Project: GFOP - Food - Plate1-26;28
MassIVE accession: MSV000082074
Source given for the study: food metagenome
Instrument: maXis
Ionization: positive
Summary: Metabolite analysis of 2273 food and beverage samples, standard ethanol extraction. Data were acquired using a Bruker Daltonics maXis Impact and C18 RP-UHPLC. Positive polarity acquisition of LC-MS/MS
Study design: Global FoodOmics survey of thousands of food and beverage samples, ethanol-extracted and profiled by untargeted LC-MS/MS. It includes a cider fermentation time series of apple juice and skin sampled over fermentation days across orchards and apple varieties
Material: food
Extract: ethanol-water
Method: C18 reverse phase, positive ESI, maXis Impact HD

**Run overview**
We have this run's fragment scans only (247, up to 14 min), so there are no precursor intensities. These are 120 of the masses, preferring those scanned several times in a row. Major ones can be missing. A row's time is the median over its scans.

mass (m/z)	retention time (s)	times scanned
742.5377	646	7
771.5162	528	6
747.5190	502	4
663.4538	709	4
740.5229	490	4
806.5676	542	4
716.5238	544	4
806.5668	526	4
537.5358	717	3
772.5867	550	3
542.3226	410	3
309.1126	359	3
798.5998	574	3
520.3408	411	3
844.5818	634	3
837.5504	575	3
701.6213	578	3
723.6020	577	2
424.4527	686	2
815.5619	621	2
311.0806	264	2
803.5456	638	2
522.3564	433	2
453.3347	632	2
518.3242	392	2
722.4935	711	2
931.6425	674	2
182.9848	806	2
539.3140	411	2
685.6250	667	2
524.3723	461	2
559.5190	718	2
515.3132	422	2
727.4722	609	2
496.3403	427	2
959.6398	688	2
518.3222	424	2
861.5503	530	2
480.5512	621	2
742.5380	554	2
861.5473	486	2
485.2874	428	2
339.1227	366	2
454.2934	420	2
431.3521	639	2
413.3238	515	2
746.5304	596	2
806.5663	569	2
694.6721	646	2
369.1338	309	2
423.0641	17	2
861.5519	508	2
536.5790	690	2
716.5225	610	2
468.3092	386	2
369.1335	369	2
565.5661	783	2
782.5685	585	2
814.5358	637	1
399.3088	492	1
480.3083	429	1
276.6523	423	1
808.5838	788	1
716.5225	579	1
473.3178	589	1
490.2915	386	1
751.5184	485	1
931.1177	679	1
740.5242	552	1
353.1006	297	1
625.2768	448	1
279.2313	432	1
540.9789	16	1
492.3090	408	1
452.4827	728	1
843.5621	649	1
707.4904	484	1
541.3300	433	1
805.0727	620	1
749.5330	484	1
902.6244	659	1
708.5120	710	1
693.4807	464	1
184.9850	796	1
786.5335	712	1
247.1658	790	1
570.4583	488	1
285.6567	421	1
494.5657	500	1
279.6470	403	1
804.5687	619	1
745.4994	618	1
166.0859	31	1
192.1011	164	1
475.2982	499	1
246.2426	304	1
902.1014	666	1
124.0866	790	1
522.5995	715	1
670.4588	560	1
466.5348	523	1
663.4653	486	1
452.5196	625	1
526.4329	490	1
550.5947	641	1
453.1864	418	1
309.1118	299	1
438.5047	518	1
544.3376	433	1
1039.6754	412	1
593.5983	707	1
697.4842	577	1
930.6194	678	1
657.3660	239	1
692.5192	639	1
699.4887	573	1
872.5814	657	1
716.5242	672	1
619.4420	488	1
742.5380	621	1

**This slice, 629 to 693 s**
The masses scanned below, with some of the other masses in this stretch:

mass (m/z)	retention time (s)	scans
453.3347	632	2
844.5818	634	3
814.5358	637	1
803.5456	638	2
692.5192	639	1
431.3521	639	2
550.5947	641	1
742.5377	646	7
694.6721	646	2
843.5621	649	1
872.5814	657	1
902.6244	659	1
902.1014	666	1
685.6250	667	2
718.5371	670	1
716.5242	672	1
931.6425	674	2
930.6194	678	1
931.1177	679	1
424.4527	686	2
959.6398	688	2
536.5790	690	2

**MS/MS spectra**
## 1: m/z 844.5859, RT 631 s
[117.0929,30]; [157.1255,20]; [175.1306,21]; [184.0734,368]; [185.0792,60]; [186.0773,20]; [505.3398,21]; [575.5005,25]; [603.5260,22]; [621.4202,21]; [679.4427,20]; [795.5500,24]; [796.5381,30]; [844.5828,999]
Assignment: Tentative composition C47H84NNaO8P+. This ion alone may not settle the call.

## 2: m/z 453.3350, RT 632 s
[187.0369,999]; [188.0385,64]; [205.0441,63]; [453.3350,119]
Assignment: Tentative composition C28H46NaO3+.
Structure candidates for C28H46O3 [M+Na]+, most likely first: Cc1c(O)cc2c(c1C=O)OC(C)(CCCC(C)CCCC(C)CCCC(C)C)CC2: 0.11; Cc1cc(O)c(C=O)c2c1OC(C)(CCCC(C)CCCC(C)CCCC(C)C)CC2: 0.10; CC(=O)c1c(O)ccc2c1OC(C)(CCCC(C)CCCC(C)CCCC(C)C)CC2: 0.06; CC(=O)c1cc2c(cc1O)OC(C)(CCCC(C)CCCC(C)CCCC(C)C)CC2: 0.04; not listed: 0.69

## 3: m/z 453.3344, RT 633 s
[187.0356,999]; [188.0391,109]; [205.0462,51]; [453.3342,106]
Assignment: Tentative composition C28H46NaO3+. This ion alone may not settle the call.

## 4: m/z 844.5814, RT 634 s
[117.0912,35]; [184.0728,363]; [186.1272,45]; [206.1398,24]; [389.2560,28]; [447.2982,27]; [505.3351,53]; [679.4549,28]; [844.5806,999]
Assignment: Tentative composition C47H84NNaO8P+. This ion alone may not settle the call.

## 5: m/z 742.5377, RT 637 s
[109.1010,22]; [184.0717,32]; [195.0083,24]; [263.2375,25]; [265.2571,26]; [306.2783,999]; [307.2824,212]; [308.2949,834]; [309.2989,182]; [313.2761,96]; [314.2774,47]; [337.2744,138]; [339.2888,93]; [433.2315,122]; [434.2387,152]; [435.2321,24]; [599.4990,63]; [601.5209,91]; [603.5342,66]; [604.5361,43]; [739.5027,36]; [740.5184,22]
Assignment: Tentative composition C41H77NO8P+.

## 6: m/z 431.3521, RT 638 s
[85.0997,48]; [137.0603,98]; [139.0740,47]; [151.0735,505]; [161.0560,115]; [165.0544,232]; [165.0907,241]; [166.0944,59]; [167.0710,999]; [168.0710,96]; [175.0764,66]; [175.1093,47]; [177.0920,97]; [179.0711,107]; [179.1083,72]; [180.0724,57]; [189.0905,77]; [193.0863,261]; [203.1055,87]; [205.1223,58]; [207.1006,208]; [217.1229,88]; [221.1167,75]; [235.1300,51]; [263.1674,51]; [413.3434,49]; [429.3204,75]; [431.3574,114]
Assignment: Likely formula C28H46O3 ([M+H]+, ion C28H47O3+).
Structure candidates for C28H46O3 [M+H]+, most likely first: CC1=C(C)C2=C(CCC(C)(CCCC(C)CCCC(C)CCCC(C)C)O2)C(=O)C1=O: 0.11; CC(=CCC1=C(O)C(C)=C(C)C(=O)C1=O)CCCC(C)CCCC(C)CCCC(C)C: 0.06; Cc1c(O)cc2c(c1C)OC(C)(CCCC(C)CCCC(C)CCCC(C)C)CC2=O: 0.05; Cc1c(O)cc2c(c1C=O)OC(C)(CCCC(C)CCCC(C)CCCC(C)C)CC2: 0.03; not listed: 0.75

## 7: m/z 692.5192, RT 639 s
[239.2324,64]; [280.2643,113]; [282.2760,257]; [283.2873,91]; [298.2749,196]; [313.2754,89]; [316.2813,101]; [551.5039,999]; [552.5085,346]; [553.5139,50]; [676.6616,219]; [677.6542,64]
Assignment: PE 32:0, C37H74NO8P, [M+H]+; phosphatidylethanolamine by its class-specific fragments.

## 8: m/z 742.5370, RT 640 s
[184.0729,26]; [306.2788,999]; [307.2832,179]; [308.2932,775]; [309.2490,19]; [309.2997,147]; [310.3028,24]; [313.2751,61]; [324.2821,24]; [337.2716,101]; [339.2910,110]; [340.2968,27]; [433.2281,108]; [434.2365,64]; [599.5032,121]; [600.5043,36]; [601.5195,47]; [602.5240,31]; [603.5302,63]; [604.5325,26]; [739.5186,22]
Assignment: Tentative composition C41H77NO8P+.

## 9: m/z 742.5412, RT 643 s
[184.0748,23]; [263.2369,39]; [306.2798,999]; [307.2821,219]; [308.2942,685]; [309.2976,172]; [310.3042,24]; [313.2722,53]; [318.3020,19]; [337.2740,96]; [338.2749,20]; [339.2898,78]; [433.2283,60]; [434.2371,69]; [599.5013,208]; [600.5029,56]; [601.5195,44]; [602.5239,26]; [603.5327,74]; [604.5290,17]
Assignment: Tentative composition C41H77NO8P+.

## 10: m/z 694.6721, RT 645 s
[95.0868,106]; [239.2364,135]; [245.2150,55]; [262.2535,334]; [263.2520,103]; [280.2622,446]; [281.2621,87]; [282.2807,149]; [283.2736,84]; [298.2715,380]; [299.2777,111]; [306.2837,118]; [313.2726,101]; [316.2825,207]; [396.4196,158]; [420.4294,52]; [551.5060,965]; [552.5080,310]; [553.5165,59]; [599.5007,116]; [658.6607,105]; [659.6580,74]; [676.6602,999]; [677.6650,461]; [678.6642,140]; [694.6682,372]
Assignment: Likely formula C44H87NO4 ([M+H]+, ion C44H88NO4+).

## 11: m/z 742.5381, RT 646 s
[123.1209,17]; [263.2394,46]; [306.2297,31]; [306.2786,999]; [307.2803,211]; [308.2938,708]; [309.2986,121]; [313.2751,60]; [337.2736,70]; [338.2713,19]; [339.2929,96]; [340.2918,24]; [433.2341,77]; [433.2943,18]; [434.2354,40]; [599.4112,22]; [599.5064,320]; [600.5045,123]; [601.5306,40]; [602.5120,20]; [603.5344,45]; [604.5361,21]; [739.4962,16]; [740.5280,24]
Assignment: Tentative composition C41H77NO8P+.

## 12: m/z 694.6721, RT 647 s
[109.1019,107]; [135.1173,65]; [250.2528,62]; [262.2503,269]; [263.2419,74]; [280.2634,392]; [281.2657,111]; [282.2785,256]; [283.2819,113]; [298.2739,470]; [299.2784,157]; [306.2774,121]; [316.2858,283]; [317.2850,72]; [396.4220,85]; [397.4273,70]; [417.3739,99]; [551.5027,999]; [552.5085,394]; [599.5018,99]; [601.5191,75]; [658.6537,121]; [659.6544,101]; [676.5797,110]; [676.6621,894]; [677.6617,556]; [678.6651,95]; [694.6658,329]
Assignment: Likely formula C44H87NO4 ([M+H]+, ion C44H88NO4+). A better scan would help confirm this.

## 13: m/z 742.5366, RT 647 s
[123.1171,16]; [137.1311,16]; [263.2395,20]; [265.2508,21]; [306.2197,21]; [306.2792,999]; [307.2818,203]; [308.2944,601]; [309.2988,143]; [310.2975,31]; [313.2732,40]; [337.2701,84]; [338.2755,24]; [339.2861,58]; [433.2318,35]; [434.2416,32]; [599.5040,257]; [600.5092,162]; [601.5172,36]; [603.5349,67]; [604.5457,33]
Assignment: Tentative composition C41H77NO8P+.

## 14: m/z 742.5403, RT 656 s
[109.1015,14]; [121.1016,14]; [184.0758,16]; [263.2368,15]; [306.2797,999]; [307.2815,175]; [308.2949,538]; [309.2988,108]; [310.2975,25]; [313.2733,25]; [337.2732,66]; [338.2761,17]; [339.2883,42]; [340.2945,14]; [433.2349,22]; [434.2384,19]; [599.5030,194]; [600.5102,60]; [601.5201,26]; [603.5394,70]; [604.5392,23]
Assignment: Tentative composition C41H77NO8P+. Class: Glycerophospholipids.

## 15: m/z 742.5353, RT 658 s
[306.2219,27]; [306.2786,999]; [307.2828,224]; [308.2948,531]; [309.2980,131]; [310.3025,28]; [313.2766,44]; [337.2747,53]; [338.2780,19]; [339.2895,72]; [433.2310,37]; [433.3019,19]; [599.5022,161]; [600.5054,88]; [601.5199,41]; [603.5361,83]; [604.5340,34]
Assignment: Tentative composition C41H77NO8P+.

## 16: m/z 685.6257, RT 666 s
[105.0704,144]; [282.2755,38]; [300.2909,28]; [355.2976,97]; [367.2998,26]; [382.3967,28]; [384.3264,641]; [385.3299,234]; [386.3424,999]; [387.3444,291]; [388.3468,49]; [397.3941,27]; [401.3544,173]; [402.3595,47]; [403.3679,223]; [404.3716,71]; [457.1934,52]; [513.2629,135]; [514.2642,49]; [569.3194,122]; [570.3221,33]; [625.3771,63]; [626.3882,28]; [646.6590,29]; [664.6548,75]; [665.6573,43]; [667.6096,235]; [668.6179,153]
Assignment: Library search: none. Candidate ion formulas, none certain: C44H81N2O3+, score 0.15. Low-mass fragments fit 105.0704 C8H9+.

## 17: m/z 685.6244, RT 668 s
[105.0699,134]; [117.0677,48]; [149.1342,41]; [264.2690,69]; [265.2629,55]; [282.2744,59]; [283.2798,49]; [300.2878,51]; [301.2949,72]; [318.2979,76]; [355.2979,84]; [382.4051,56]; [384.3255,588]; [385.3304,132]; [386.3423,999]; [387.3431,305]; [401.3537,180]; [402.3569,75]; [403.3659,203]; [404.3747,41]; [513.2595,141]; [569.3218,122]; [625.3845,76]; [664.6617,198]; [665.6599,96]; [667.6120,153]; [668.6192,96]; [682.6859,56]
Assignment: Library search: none. No formula scored well. Losses from the precursor: H2O to 667.6120. Low-mass fragments fit 105.0699 C8H9+.

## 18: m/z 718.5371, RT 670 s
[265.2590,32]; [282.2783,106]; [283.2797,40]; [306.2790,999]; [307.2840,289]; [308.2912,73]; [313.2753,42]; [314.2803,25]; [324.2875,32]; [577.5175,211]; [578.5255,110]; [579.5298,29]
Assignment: Likely formula C39H76NO8P ([M+H]+, ion C39H77NO8P+).

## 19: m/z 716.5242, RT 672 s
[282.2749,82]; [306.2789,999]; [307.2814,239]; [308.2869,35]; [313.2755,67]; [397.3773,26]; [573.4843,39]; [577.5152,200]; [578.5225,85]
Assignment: Tentative composition C39H75NO8P+. A better scan would help confirm this.

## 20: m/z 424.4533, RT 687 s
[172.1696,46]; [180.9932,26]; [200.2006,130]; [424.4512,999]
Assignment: Likely formula C28H57NO ([M+H]+, ion C28H58NO+). Class: Fatty Acyls. A better scan would help confirm this.
Structure candidates for C28H57NO [M+H]+, most likely first: N-hexadecyldodecanamide, CCCCCCCCCCCCCCCCNC(=O)CCCCCCCCCCC: 0.41; N-dodecylhexadecanamide, CCCCCCCCCCCCCCCC(=O)NCCCCCCCCCCCC: 0.13; N-octadecyldecanamide, CCCCCCCCCCCCCCCCCCNC(=O)CCCCCCCCC: 0.07; N-octylicosanamide, CCCCCCCCCCCCCCCCCCCC(=O)NCCCCCCCC: 0.04; N-tetradecyltetradecanamide, CCCCCCCCCCCCCCNC(=O)CCCCCCCCCCCCC: 0.03; not listed: 0.32

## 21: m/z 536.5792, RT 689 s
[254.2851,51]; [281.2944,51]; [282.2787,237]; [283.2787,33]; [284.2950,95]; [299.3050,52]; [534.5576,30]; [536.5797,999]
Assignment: Tentative composition C36H74NO+. A better scan would help confirm this.
Structure candidates for C36H73NO [M+H]+, most likely first: N-octadecyloctadecanamide, CCCCCCCCCCCCCCCCCCNC(=O)CCCCCCCCCCCCCCCCC: 0.47; 16-methyl-N-(16-methylheptadecyl)heptadecanamide, CC(C)CCCCCCCCCCCCCCCNC(=O)CCCCCCCCCCCCCCC(C)C: 0.03; not listed: 0.50

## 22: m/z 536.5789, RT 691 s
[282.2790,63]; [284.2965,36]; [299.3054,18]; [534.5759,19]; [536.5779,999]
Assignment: Ion formula C36H74NO+; adduct and structure open. A better scan would help confirm this.

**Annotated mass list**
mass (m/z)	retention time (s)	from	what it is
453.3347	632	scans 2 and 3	tentatively C28H46NaO3+
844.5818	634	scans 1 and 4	tentatively C47H84NNaO8P+
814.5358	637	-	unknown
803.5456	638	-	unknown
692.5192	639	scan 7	PE 32:0, C37H74NO8P [M+H]+
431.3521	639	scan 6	probably C28H46O3 [M+H]+
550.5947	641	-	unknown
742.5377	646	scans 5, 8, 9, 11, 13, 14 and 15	tentatively C41H77NO8P+
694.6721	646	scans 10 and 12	probably C44H87NO4 [M+H]+
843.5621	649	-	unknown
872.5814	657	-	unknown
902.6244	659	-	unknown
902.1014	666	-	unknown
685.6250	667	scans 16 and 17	unknown
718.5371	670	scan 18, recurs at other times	probably C39H76NO8P [M+H]+ (perhaps background, or a peak's tail)
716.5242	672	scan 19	tentatively C39H75NO8P+
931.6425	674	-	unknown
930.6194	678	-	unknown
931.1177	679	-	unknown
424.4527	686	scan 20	probably C28H57NO [M+H]+
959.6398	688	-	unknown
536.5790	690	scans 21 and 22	tentatively C36H74NO+